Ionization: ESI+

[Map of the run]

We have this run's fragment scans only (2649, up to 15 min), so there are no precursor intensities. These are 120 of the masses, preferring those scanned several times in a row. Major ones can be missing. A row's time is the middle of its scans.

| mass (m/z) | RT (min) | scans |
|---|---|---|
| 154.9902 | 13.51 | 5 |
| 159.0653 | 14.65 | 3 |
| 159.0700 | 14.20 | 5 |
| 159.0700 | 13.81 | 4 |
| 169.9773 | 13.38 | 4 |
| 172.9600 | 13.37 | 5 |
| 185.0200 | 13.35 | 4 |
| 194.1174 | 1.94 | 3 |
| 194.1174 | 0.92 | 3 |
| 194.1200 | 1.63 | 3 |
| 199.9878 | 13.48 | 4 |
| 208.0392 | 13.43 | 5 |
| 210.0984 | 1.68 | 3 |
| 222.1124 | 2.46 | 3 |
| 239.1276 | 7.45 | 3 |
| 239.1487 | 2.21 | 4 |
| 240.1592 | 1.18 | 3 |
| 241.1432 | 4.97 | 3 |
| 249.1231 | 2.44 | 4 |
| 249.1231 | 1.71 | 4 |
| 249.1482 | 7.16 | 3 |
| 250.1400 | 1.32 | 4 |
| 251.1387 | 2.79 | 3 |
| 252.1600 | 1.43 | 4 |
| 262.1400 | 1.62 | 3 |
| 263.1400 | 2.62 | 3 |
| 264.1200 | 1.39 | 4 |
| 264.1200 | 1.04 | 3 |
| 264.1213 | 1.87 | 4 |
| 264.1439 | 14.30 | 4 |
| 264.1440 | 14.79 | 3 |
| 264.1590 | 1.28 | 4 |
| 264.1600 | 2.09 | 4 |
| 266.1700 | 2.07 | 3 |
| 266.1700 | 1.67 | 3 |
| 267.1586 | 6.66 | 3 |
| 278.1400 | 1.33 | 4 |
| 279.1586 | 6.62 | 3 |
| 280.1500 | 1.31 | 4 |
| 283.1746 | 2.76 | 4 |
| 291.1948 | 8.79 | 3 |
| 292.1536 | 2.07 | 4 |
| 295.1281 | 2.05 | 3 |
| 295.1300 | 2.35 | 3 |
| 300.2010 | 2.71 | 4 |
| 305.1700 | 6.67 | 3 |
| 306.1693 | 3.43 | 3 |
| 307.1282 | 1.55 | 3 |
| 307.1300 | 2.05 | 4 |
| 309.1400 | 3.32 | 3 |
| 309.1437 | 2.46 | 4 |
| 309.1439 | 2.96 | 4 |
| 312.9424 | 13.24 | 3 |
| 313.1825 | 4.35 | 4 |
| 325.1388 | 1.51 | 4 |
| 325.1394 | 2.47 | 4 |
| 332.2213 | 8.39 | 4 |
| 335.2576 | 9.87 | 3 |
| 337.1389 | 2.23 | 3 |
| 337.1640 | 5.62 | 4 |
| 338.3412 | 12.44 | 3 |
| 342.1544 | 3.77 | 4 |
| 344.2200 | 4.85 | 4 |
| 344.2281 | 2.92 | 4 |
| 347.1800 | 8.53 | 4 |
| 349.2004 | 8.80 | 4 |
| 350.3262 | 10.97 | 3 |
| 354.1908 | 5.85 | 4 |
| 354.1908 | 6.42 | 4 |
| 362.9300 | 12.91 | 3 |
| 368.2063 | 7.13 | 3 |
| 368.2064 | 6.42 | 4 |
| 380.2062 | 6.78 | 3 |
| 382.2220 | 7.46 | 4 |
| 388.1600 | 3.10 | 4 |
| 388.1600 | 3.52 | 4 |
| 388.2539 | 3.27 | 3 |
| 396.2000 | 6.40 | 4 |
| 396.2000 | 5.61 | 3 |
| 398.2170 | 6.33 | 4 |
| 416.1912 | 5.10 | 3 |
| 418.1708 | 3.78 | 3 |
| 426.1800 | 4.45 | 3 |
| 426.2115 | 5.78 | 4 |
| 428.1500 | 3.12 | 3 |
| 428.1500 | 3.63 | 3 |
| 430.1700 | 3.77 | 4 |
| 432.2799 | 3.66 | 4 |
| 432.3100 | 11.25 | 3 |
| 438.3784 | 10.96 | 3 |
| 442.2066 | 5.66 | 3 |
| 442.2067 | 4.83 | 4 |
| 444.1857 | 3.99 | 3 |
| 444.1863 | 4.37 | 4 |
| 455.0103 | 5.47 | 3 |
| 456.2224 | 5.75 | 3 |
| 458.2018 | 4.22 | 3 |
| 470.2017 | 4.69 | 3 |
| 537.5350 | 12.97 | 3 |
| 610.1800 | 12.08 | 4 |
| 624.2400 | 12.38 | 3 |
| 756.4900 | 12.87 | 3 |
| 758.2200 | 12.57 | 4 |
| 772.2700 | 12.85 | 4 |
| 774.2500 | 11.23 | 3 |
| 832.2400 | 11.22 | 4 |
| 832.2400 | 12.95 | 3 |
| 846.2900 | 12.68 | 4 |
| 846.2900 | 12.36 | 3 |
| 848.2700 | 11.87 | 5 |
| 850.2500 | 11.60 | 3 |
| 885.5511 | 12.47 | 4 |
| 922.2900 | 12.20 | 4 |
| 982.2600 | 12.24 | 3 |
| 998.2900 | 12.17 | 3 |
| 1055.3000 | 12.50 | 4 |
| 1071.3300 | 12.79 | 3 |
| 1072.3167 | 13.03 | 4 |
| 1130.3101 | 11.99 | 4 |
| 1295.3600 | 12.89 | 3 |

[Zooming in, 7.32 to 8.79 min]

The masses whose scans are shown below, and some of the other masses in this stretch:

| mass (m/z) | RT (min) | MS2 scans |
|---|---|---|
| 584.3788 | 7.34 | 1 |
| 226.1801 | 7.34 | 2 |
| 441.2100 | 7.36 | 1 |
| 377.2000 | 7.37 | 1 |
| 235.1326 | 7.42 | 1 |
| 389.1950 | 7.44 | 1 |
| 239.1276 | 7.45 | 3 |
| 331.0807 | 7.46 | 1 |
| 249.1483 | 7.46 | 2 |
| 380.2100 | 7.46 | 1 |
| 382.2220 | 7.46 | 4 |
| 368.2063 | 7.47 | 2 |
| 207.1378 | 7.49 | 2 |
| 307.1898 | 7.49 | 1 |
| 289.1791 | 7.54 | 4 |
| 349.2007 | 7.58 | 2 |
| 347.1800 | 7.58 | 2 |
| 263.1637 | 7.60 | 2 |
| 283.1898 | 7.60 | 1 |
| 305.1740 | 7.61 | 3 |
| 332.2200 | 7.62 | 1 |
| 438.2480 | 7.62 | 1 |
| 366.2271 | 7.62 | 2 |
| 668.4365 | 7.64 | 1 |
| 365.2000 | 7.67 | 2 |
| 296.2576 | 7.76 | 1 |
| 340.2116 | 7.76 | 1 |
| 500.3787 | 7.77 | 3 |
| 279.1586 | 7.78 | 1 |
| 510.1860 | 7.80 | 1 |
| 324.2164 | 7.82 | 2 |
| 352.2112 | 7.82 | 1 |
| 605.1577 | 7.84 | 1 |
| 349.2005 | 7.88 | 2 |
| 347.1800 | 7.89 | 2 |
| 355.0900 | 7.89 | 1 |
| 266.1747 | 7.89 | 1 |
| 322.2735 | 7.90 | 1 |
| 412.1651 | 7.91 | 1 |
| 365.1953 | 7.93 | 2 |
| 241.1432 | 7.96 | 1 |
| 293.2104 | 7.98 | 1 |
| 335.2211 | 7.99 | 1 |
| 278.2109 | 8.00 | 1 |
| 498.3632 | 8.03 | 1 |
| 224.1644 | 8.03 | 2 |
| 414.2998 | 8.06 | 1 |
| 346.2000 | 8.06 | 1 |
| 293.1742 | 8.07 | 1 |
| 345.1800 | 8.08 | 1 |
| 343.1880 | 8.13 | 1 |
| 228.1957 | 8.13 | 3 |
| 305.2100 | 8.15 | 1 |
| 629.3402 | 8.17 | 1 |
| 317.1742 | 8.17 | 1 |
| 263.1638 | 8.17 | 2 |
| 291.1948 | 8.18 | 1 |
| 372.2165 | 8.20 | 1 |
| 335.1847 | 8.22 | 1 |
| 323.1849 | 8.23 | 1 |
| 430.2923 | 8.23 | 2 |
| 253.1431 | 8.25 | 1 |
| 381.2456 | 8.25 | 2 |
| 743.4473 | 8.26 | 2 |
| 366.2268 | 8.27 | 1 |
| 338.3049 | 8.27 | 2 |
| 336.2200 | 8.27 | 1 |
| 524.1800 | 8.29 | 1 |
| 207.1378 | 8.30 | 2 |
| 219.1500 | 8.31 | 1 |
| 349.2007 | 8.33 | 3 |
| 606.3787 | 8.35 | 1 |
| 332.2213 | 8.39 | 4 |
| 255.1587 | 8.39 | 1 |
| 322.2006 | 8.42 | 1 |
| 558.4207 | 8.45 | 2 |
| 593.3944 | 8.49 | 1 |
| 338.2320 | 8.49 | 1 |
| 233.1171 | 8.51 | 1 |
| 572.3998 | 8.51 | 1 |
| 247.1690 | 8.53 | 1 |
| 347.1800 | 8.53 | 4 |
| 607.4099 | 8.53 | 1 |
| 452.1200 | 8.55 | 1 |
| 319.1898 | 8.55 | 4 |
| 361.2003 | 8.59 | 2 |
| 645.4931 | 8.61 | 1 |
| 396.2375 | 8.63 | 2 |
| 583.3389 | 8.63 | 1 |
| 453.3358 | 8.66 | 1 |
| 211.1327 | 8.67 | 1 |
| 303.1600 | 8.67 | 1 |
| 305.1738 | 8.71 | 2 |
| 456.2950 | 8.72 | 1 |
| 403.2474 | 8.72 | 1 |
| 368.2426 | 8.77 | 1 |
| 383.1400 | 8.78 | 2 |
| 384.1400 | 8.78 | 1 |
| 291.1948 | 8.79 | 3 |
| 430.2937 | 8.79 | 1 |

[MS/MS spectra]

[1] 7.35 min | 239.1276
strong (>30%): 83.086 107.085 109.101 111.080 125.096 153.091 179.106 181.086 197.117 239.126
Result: C13H19O4+; most likely C13H18O4 as [M+H]+. No structure assigned. Class: Benzene and substituted derivatives.
Peaks: 239.126 = C13H19O4+ precursor | 197.117 = C11H17O3+ loss of C2H2O | 181.086 = C10H13O3+ loss of C3H6O | 179.106 = C11H15O2+ loss of C2H4O2 | 153.091 = C9H13O2+ loss of C4H6O2 | 125.096 = C8H13O+ | 111.080 = C7H11O+ | 109.101 = C8H13+ | 107.085 = C8H11+ | 83.086 = C6H11+

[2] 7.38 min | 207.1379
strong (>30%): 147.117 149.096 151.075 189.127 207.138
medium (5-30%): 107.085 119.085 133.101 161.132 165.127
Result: Ion formula C13H19O2+; adduct and structure open.
Peaks: 207.138 = C13H19O2+ precursor | 189.127 = C13H17O+ loss of H2O | 165.127 = C11H17O+ loss of C2H2O | 161.132 = C12H17+ loss of CH2O2 | 151.075 = C9H11O2+ loss of C4H8 | 149.096 = C10H13O+ loss of C3H6O | 147.117 = C11H15+ loss of C2H4O2 | 119.085 = C9H11+ loss of C4H8O2 | 107.085 = C8H11+

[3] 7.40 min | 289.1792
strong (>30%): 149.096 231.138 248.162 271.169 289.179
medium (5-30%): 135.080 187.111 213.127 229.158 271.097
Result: Ion formula C18H25O3+; adduct and structure open.
Peaks: 289.179 = C18H25O3+ precursor | 271.169 = C18H23O2+ loss of H2O | 231.138 = C15H19O2+ loss of C3H6O | 229.158 = C16H21O+ loss of C2H4O2 | 213.127 = C15H17O+ loss of C3H8O2 | 187.111 = C13H15O+ | 149.096 = C10H13O+ | 135.080 = C9H11O+

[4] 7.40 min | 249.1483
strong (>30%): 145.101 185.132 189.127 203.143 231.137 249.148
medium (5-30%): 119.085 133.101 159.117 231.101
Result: C15H21O3+; most likely C15H20O3 as [M+H]+. No structure assigned. Class: Prenol lipids.
Peaks: 249.148 = C15H21O3+ precursor | 231.137 = C15H19O2+ loss of H2O | 203.143 = C14H19O+ loss of CH2O2 | 189.127 = C13H17O+ loss of C2H4O2 | 185.132 = C14H17+ loss of CH2O2 + H2O | 159.117 = C12H15+ loss of C3H6O3 | 119.085 = C9H11+

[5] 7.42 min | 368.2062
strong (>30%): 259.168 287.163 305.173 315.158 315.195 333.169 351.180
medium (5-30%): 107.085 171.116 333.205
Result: C19H30NO6+; most likely C19H26O6 as [M+NH4]+. No structure assigned.
Peaks: 351.180 = C19H27O6+ loss of NH3 | 333.169 = C19H25O5+ loss of H2O + NH3 | 315.158 = C19H23O4+ loss of 2 H2O + NH3 | 305.173 = C18H25O4+ loss of CH5NO2 | 287.163 = C18H23O3+ | 259.168 = C17H23O2+ | 171.116 = C13H15+ | 107.085 = C8H11+

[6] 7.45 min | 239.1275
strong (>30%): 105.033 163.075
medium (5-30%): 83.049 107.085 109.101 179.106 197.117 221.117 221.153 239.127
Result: C13H19O4+; most likely C13H18O4 as [M+H]+. No structure assigned. Class: Benzene and substituted derivatives.
Peaks: 239.127 = C13H19O4+ precursor | 221.117 = C13H17O3+ loss of H2O | 197.117 = C11H17O3+ loss of C2H2O | 179.106 = C11H15O2+ loss of C2H4O2 | 163.075 = C10H11O2+ loss of C3H8O2 | 109.101 = C8H13+ | 107.085 = C8H11+ | 105.033 = C7H5O+ | 83.049 = C5H7O+

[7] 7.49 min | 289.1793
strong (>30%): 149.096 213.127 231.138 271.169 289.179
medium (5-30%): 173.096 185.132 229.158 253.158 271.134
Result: Ion formula C18H25O3+; adduct and structure open.
Peaks: 289.179 = C18H25O3+ precursor | 271.169 = C18H23O2+ loss of H2O | 253.158 = C18H21O+ loss of 2 H2O | 231.138 = C15H19O2+ loss of C3H6O | 229.158 = C16H21O+ loss of C2H4O2 | 213.127 = C15H17O+ loss of C3H8O2 | 185.132 = C14H17+ | 173.096 = C12H13O+ | 149.096 = C10H13O+

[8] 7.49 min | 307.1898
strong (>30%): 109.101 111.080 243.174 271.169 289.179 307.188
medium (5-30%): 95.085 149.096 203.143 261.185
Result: Ion formula C18H27O4+; adduct and structure open.
Peaks: 307.188 = C18H27O4+ precursor | 289.179 = C18H25O3+ loss of H2O | 271.169 = C18H23O2+ loss of 2 H2O | 261.185 = C17H25O2+ loss of CH2O2 | 243.174 = C17H23O+ loss of CH2O2 + H2O | 203.143 = C14H19O+ | 149.096 = C10H13O+ | 111.080 = C7H11O+ | 109.101 = C8H13+ | 95.085 = C7H11+

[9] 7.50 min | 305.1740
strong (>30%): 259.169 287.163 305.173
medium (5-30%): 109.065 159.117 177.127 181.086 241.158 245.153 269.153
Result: Ion formula C18H25O4+; adduct and structure open.
Peaks: 305.173 = C18H25O4+ precursor | 287.163 = C18H23O3+ loss of H2O | 269.153 = C18H21O2+ loss of 2 H2O | 259.169 = C17H23O2+ loss of CH2O2 | 245.153 = C16H21O2+ loss of C2H4O2 | 241.158 = C17H21O+ loss of CH2O2 + H2O | 181.086 = C10H13O3+ | 177.127 = C12H17O+ | 159.117 = C12H15+ | 109.065 = C7H9O+

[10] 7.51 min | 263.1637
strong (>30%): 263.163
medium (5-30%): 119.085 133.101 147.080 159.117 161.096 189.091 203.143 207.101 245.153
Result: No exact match. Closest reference: artemisinin, CC1CCC2C(C)C(=O)OC3OC4(C)CCC1C32OO4 ([M+H-H2O]+ 265.1434), shifted by -1.9793 (+CH2 -O). That gives C16H23O3+. The link is tentative.
Peaks: 263.163 = C16H23O3+ precursor | 245.153 = C16H21O2+ loss of H2O | 207.101 = C12H15O3+ loss of C4H8 | 203.143 = C14H19O+ loss of C2H4O2 | 189.091 = C12H13O2+ loss of C4H10O | 161.096 = C11H13O+ | 159.117 = C12H15+ | 147.080 = C10H11O+ | 119.085 = C9H11+

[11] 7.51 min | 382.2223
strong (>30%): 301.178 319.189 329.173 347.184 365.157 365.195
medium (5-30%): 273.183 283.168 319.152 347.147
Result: C20H32NO6+; most likely C20H28O6 as [M+NH4]+. No structure assigned.
Peaks: 365.195 = C20H29O6+ loss of NH3 | 347.184 = C20H27O5+ loss of H2O + NH3 | 319.189 = C19H27O4+ loss of CH5NO2 | 283.168 = C19H23O2+

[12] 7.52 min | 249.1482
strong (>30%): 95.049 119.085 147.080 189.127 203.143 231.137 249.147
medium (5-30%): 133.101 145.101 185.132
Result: C15H21O3+; most likely C15H20O3 as [M+H]+. No structure assigned.
Peaks: 249.147 = C15H21O3+ precursor | 231.137 = C15H19O2+ loss of H2O | 203.143 = C14H19O+ loss of CH2O2 | 189.127 = C13H17O+ loss of C2H4O2 | 185.132 = C14H17+ loss of CH2O2 + H2O | 147.080 = C10H11O+ | 119.085 = C9H11+ | 95.049 = C6H7O+

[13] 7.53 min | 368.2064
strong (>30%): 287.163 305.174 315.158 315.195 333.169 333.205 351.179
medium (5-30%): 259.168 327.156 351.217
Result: C19H30NO6+; most likely C19H26O6 as [M+NH4]+. No structure assigned.
Peaks: 351.179 = C19H27O6+ loss of NH3 | 333.169 = C19H25O5+ loss of H2O + NH3 | 315.158 = C19H23O4+ loss of 2 H2O + NH3 | 305.174 = C18H25O4+ loss of CH5NO2 | 287.163 = C18H23O3+ | 259.168 = C17H23O2+

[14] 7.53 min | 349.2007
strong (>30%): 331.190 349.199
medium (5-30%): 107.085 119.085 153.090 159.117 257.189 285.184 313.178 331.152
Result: Ion formula C20H29O5+; adduct and structure open.
Peaks: 349.199 = C20H29O5+ precursor | 331.190 = C20H27O4+ loss of H2O | 313.178 = C20H25O3+ loss of 2 H2O | 285.184 = C19H25O2+ loss of CH2O2 + H2O | 257.189 = C18H25O+ loss of C2H4O4 | 159.117 = C12H15+ | 153.090 = C9H13O2+ | 119.085 = C9H11+ | 107.085 = C8H11+

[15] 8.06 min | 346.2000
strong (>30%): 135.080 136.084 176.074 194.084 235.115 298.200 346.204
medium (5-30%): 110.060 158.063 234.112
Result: Small ions: 135.080 C9H11O+, 110.060 C6H8NO+.

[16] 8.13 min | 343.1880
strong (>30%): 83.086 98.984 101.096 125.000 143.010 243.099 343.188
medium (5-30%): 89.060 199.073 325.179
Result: Tentatively bis(2-butoxyethyl) 2-hydroxyethyl phosphate, CCCCOCCOP(=O)(OCCO)OCCOCCCC (C14H31O7P, [M+H]+). Class: Organic phosphoric acids and derivatives.
Possible structures for C14H31O7P [M+H]+ (probability): bis(2-butoxyethyl) 2-hydroxyethyl phosphate, CCCCOCCOP(=O)(OCCO)OCCOCCCC (0.61) | CCCCOCCOCCOP(=O)(O)OCCOCCCC (in silico) (0.05) | other (0.34)
Peaks: 343.188 = C14H32O7P+ precursor | 243.099 = C8H20O6P+ | 199.073 = C6H16O5P+ | 143.010 = C2H8O5P+ | 125.000 = C2H6O4P+ | 101.096 = C6H13O+ | 98.984 = H4O4P+ | 89.060 = C4H9O2+ | 83.086 = C6H11+

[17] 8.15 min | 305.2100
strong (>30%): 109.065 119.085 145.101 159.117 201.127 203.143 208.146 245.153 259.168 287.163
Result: Best ion formula, uncertain: C19H29O3+. Possibly formed in the source.
Peaks: 259.168 = C17H23O2+ loss of C2H6O | 245.153 = C16H21O2+ loss of C3H8O | 208.146 = C13H20O2+• | 203.143 = C14H19O+ | 201.127 = C14H17O+ | 159.117 = C12H15+ | 119.085 = C9H11+ | 109.065 = C7H9O+

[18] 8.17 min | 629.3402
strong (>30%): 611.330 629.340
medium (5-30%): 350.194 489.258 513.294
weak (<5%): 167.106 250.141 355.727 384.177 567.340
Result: Precursor loses H2O to 611.330. Ranked ion formulas (unconfirmed): C32H50N2NaO9+ 0.32.

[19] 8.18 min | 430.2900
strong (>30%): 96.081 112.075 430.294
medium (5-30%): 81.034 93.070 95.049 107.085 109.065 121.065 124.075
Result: Small ions: 124.075 C7H10NO+, 121.065 C8H9O+, 112.075 C6H10NO+, 109.065 C7H9O+, 107.085 C8H11+, 96.081 C6H10N+, 95.049 C6H7O+, 93.070 C7H9+, 81.034 C5H5O+. Ranked ion formulas (unconfirmed): C21H40N3O6+ 0.12.

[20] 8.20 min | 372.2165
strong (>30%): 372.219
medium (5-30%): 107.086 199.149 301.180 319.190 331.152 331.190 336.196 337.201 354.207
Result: Precursor loses 2 H2O to 336.196. Small ions: 107.086 C8H11+.

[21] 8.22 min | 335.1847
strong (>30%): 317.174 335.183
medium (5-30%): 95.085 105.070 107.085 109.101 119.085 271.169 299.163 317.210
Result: Precursor loses H2O to 317.174, 2 H2O to 299.163, CH2O2 + H2O to 271.169. Small ions: 119.085 C9H11+, 109.101 C8H13+, 107.085 C8H11+, 105.070 C8H9+, 95.085 C7H11+.

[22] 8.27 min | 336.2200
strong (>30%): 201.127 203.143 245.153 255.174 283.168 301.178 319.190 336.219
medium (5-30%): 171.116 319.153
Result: Probably not a sample metabolite as such: calcium adduct ion, CaC18H34NO2+.

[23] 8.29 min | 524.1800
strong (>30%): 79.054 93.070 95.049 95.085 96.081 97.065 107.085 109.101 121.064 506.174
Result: Small ions: 121.064 C8H9O+, 109.101 C8H13+, 107.085 C8H11+, 97.065 C6H9O+, 96.081 C6H10N+, 95.085 C7H11+, 95.049 C6H7O+, 93.070 C7H9+, 79.054 C6H7+.

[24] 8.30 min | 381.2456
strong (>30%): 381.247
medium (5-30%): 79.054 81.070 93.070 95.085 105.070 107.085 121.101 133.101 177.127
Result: Ranked ion formulas (unconfirmed): C22H37O3S+ 0.55. Assuming C22H37O3S+: fragment formulas: 177.127 C12H17O+, 107.085 C8H11+, 105.070 C8H9+, 95.085 C7H11+, 93.070 C7H9+, 81.070 C6H9+, 79.054 C6H7+.

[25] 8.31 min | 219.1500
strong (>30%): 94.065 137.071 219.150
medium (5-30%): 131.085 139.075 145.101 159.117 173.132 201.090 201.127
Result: Likely 1-cyclohexyl-3-phenylurea, O=C(Nc1ccccc1)NC1CCCCC1 (C13H18N2O, [M+H]+). Class: Benzene and substituted derivatives.
Possible structures for C13H18N2O [M+H]+ (probability): 1-cyclohexyl-3-phenylurea, O=C(Nc1ccccc1)NC1CCCCC1 (0.76) | other (0.24)
Peaks: 219.150 = C13H19N2O+ precursor | 159.117 = C12H15+ loss of CH4N2O | 137.071 = C7H9N2O+ loss of C6H10 | 131.085 = C10H11+ loss of C3H8N2O | 94.065 = C6H8N+

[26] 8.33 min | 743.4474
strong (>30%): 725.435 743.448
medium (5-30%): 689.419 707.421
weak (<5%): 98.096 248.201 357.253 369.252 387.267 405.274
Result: Precursor loses H2O to 725.435. Small ions: 98.096 C6H12N+.

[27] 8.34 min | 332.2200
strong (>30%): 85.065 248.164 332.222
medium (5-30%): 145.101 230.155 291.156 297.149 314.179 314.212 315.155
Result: Small ions: 85.065 C5H9O+.

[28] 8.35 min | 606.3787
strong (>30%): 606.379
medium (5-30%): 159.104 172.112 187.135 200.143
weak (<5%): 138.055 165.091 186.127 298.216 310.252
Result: Ranked ion formulas (unconfirmed): C37H52NO6+ 0.78. Assuming C37H52NO6+: assigned product ions: 310.252 C22H32N+, 298.216 C20H28NO+, 200.143 C14H18N+, 186.127 C13H16N+, 172.112 C12H14N+, 165.091 C10H13O2+, 138.055 C7H8NO2+.

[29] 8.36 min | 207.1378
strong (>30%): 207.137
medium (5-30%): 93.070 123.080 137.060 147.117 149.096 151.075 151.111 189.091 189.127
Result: Ion formula C13H19O2+; adduct and structure open.
Peaks: 207.137 = C13H19O2+ precursor | 189.127 = C13H17O+ loss of H2O | 151.111 = C10H15O+ loss of C3H4O | 151.075 = C9H11O2+ loss of C4H8 | 149.096 = C10H13O+ loss of C3H6O | 147.117 = C11H15+ loss of C2H4O2 | 137.060 = C8H9O2+ loss of C5H10 | 123.080 = C8H11O+ loss of C5H8O | 93.070 = C7H9+

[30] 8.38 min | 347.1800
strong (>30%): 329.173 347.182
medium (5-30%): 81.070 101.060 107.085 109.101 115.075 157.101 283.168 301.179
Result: Small ions: 157.101 C12H13+, 115.075 C6H11O2+, 109.101 C8H13+, 107.085 C8H11+, 101.060 C5H9O2+, 81.070 C6H9+.

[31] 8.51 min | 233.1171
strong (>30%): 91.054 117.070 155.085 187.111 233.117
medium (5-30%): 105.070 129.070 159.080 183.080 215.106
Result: Dihydrokavain, C14H16O3, [M+H]+, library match (level 2). SMILES COC1=CC(=O)OC(CCc2ccccc2)C1. Class: Phenylpropanoids and polyketides > Kavalactones.
Peaks: 233.117 = C14H17O3+ precursor | 215.106 = C14H15O2+ loss of H2O | 187.111 = C13H15O+ loss of CH2O2 | 183.080 = C13H11O+ | 159.080 = C11H11O+ loss of C3H6O2 | 155.085 = C12H11+ loss of C2H6O3 | 129.070 = C10H9+ | 117.070 = C9H9+ | 105.070 = C8H9+ | 91.054 = C7H7+ benzyl/tropylium

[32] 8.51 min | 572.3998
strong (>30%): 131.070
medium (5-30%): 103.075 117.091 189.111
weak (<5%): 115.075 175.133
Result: C27H58NO11+; most likely C27H54O11 as [M+NH4]+. No structure assigned. Class: Organooxygen compounds.
Possible structures for C27H54O11 [M+NH4]+ (probability): CC(O)COC(C)COC(C)COC(C)COC(C)COC(C)COC(C)COC(C)COC(C)C(=O)O (in silico) (0.21) | CC(O)COC(C)COC(C)COC(C)C(=O)OC(C)COC(C)COC(C)COC(C)COC(C)CO (0.06) | CC(O)COC(C)COC(C)COC(C)COC(C)COC(C)COC(C)COC(C)COCCC(=O)O (0.04) | other (0.69)
Peaks: 189.111 = C9H17O4+ | 175.133 = C9H19O3+ | 131.070 = C6H11O3+ | 117.091 = C6H13O2+ | 103.075 = C5H11O2+

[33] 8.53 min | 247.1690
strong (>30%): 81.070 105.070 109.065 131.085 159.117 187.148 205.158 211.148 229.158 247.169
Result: Ion formula C16H23O2+; adduct and structure open.
Peaks: 247.169 = C16H23O2+ precursor | 229.158 = C16H21O+ loss of H2O | 211.148 = C16H19+ loss of 2 H2O | 205.158 = C14H21O+ loss of C2H2O | 187.148 = C14H19+ loss of C2H4O2 | 159.117 = C12H15+ loss of C4H8O2 | 131.085 = C10H11+ | 109.065 = C7H9O+ | 105.070 = C8H9+ | 81.070 = C6H9+

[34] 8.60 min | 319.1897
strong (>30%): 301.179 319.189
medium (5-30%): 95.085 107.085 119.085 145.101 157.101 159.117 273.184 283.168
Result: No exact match. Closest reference: 3,8,12,16-tetramethyl-7,18-dioxatricyclo[13.3.0.06,8]octadeca-2,11,15-trien-17-one, CC1=CCCC2(C)OC2CCC(C)=CC2OC(=O)C(C)=C2CC1 ([M+H]+ 317.2111), shifted by +1.9793 (+O -CH2). So [M+H]+ of C19H26O4. Treat the relationship as a lead only.
Peaks: 319.189 = C19H27O4+ precursor | 301.179 = C19H25O3+ loss of H2O | 283.168 = C19H23O2+ loss of 2 H2O | 273.184 = C18H25O2+ loss of CH2O2 | 159.117 = C12H15+ | 157.101 = C12H13+ | 119.085 = C9H11+ | 107.085 = C8H11+ | 95.085 = C7H11+

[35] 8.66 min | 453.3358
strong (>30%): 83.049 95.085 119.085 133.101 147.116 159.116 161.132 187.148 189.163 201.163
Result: Ion formula C30H45O3+; adduct and structure open. Class: Prenol lipids.
Peaks: 201.163 = C15H21+ | 189.163 = C14H21+ | 187.148 = C14H19+ | 161.132 = C12H17+ | 159.116 = C12H15+ | 147.116 = C11H15+ | 119.085 = C9H11+ | 95.085 = C7H11+ | 83.049 = C5H7O+

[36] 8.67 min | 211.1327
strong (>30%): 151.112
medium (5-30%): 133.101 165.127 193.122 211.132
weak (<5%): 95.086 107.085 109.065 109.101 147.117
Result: C12H19O3+; most likely C12H18O3 as [M+H]+. No structure assigned.
Possible structures for C12H18O3 [M+H]+ (probability): Jasmonic acid, CCC=CCC1C(=O)CCC1CC(=O)O (0.21) | CCCc1oc(CCC(=O)O)c(C)c1C (in silico) (0.09) | other (0.70)
Peaks: 211.132 = C12H19O3+ precursor | 193.122 = C12H17O2+ loss of H2O | 165.127 = C11H17O+ loss of CH2O2 | 151.112 = C10H15O+ loss of C2H4O2

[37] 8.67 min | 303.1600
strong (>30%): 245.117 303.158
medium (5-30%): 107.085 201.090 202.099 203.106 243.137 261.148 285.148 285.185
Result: Ion formula C18H23O4+; adduct and structure open.
Peaks: 303.158 = C18H23O4+ precursor | 285.148 = C18H21O3+ loss of H2O | 261.148 = C16H21O3+ loss of C2H2O | 245.117 = C15H17O3+ loss of C3H6O | 243.137 = C16H19O2+ loss of C2H4O2 | 203.106 = C13H15O2+ | 202.099 = C13H14O2+• | 201.090 = C13H13O2+ | 107.085 = C8H11+

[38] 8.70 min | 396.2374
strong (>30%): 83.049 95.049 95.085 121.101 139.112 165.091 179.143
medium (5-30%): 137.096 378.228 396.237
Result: Ion formula C21H34NO6+; adduct and structure open.
Peaks: 396.237 = C21H34NO6+ precursor | 378.228 = C21H32NO5+ loss of H2O | 179.143 = C12H19O+ | 165.091 = C10H13O2+ | 139.112 = C9H15O+ | 137.096 = C9H13O+ | 95.085 = C7H11+ | 95.049 = C6H7O+ | 83.049 = C5H7O+

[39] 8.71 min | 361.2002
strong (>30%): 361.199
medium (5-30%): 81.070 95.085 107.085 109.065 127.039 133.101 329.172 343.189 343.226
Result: The ion is best explained as C21H29O5+.
Peaks: 361.199 = C21H29O5+ precursor | 343.189 = C21H27O4+ loss of H2O | 127.039 = C6H7O3+ | 109.065 = C7H9O+ | 107.085 = C8H11+ | 95.085 = C7H11+ | 81.070 = C6H9+

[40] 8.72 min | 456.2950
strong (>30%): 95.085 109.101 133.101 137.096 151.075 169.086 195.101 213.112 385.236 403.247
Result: Ion formula C24H42NO7+; adduct and structure open.
Peaks: 403.247 = C24H35O5+ loss of 2 H2O + NH3 | 385.236 = C24H33O4+ | 213.112 = C11H17O4+ | 195.101 = C11H15O3+ | 169.086 = C9H13O3+ | 151.075 = C9H11O2+ | 137.096 = C9H13O+ | 109.101 = C8H13+ | 95.085 = C7H11+

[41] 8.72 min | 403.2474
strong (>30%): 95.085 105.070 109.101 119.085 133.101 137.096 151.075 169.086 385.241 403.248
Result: Ion formula C24H35O5+; adduct and structure open.
Peaks: 403.248 = C24H35O5+ precursor | 169.086 = C9H13O3+ | 151.075 = C9H11O2+ | 137.096 = C9H13O+ | 119.085 = C9H11+ | 109.101 = C8H13+ | 105.070 = C8H9+ | 95.085 = C7H11+

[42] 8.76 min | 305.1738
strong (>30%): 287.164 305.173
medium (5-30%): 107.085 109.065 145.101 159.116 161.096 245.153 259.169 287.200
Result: Ion formula C18H25O4+; adduct and structure open.
Peaks: 305.173 = C18H25O4+ precursor | 287.164 = C18H23O3+ loss of H2O | 259.169 = C17H23O2+ loss of CH2O2 | 245.153 = C16H21O2+ loss of C2H4O2 | 161.096 = C11H13O+ | 159.116 = C12H15+ | 109.065 = C7H9O+ | 107.085 = C8H11+

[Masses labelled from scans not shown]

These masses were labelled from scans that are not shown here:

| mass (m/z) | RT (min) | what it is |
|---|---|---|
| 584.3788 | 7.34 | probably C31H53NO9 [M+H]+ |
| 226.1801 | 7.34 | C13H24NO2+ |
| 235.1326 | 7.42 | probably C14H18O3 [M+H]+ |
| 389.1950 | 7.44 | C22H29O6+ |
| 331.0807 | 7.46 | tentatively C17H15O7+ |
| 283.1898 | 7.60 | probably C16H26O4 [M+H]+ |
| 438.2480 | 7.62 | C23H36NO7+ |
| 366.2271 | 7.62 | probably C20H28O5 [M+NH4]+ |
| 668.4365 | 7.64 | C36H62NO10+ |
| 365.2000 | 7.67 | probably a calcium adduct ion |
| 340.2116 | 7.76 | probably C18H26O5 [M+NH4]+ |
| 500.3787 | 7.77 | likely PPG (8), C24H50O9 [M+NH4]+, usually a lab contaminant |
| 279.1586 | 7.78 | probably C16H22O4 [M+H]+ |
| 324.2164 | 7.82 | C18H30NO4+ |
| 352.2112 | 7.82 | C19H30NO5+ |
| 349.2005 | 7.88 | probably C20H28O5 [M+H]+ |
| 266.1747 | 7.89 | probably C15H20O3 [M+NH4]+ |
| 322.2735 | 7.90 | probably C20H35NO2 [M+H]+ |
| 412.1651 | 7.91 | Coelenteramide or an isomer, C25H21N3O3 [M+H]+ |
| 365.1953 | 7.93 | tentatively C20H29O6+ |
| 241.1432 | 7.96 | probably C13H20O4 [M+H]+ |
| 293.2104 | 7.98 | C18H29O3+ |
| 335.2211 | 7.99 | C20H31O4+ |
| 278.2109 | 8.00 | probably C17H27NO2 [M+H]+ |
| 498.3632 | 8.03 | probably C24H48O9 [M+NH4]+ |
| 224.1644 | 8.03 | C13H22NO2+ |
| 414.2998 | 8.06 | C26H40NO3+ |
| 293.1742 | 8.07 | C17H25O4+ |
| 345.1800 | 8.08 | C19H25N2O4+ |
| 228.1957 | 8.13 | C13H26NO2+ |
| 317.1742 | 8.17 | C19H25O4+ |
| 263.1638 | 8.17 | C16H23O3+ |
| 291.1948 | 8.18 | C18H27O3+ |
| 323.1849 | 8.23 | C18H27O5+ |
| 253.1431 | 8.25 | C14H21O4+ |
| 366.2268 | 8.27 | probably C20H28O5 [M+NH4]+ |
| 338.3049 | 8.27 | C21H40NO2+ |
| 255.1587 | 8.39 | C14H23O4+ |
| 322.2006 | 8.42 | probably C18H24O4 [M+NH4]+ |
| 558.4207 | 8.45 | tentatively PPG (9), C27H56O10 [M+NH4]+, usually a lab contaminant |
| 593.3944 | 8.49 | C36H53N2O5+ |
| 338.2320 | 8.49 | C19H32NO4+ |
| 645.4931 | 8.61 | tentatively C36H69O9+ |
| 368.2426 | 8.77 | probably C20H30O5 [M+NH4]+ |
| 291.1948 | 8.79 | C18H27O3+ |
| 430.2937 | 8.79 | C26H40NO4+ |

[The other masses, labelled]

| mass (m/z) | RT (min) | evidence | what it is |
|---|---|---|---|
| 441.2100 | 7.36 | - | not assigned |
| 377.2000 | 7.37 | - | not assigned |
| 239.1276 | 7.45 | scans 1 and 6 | probably C13H18O4 [M+H]+ |
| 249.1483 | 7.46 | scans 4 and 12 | probably C15H20O3 [M+H]+ |
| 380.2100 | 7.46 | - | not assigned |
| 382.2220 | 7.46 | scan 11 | probably C20H28O6 [M+NH4]+ |
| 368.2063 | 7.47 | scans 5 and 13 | probably C19H26O6 [M+NH4]+ |
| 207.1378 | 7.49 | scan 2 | C13H19O2+ |
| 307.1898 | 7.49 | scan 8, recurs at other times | C18H27O4+ (perhaps background, or a peak's tail) |
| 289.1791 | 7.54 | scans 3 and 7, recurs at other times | C18H25O3+ (perhaps background, or a peak's tail) |
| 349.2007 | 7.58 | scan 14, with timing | probably [M+H]+ of the molecule that gives 366.2271 (C20H28O5) |
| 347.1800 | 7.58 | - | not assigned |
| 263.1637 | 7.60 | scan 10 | C16H23O3+ |
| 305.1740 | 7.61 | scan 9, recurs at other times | C18H25O4+ (perhaps background, or a peak's tail) |
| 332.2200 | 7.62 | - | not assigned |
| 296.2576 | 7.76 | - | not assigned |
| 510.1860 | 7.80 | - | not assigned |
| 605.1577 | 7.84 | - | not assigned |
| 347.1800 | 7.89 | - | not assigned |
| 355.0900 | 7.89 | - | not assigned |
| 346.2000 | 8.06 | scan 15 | not assigned |
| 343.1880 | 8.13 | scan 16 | tentatively bis(2-butoxyethyl) 2-hydroxyethyl phosphate, C14H31O7P [M+H]+, usually a lab contaminant |
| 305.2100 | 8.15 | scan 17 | tentatively C19H29O3+ |
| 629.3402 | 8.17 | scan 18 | not assigned |
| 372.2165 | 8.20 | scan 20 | not assigned |
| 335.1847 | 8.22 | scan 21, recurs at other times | not assigned (perhaps background, or a peak's tail) |
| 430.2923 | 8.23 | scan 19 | not assigned |
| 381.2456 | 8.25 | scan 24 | not assigned |
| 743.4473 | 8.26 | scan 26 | not assigned |
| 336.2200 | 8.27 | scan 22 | probably a calcium adduct ion |
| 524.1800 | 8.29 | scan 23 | not assigned |
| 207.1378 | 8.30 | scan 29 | C13H19O2+ |
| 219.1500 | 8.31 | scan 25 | likely 1-cyclohexyl-3-phenylurea, C13H18N2O [M+H]+ |
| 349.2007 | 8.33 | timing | probably [M+H]+ of the molecule that gives 366.2268 (C20H28O5) |
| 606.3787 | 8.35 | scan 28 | not assigned |
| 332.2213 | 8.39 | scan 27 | not assigned |
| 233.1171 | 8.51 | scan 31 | putatively Dihydrokavain, C14H16O3 [M+H]+ |
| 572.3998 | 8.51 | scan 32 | probably C27H54O11 [M+NH4]+ |
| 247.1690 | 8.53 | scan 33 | C16H23O2+ |
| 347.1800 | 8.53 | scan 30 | not assigned |
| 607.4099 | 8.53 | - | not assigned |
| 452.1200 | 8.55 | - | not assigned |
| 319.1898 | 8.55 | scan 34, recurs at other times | probably C19H26O4 [M+H]+ (perhaps background, or a peak's tail) |
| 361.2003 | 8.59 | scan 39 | C21H29O5+ |
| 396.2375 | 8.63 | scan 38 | C21H34NO6+ |
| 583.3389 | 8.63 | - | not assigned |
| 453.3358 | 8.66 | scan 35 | C30H45O3+ |
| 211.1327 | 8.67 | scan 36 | probably C12H18O3 [M+H]+ |
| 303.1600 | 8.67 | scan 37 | C18H23O4+ |
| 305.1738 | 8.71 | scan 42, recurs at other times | C18H25O4+ (perhaps background, or a peak's tail) |
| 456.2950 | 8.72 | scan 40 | C24H42NO7+ |
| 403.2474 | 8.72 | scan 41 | C24H35O5+ |
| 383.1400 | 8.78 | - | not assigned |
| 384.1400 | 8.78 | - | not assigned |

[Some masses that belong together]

- At 7.62 min, 2 masses probably come from one molecule, C20H28O5: 366.2271 [M+NH4]+ and 349.2007 [M+H]+.
- At 8.27 min, 2 masses probably come from one molecule, C20H28O5: 366.2268 [M+NH4]+ and 349.2007 [M+H]+.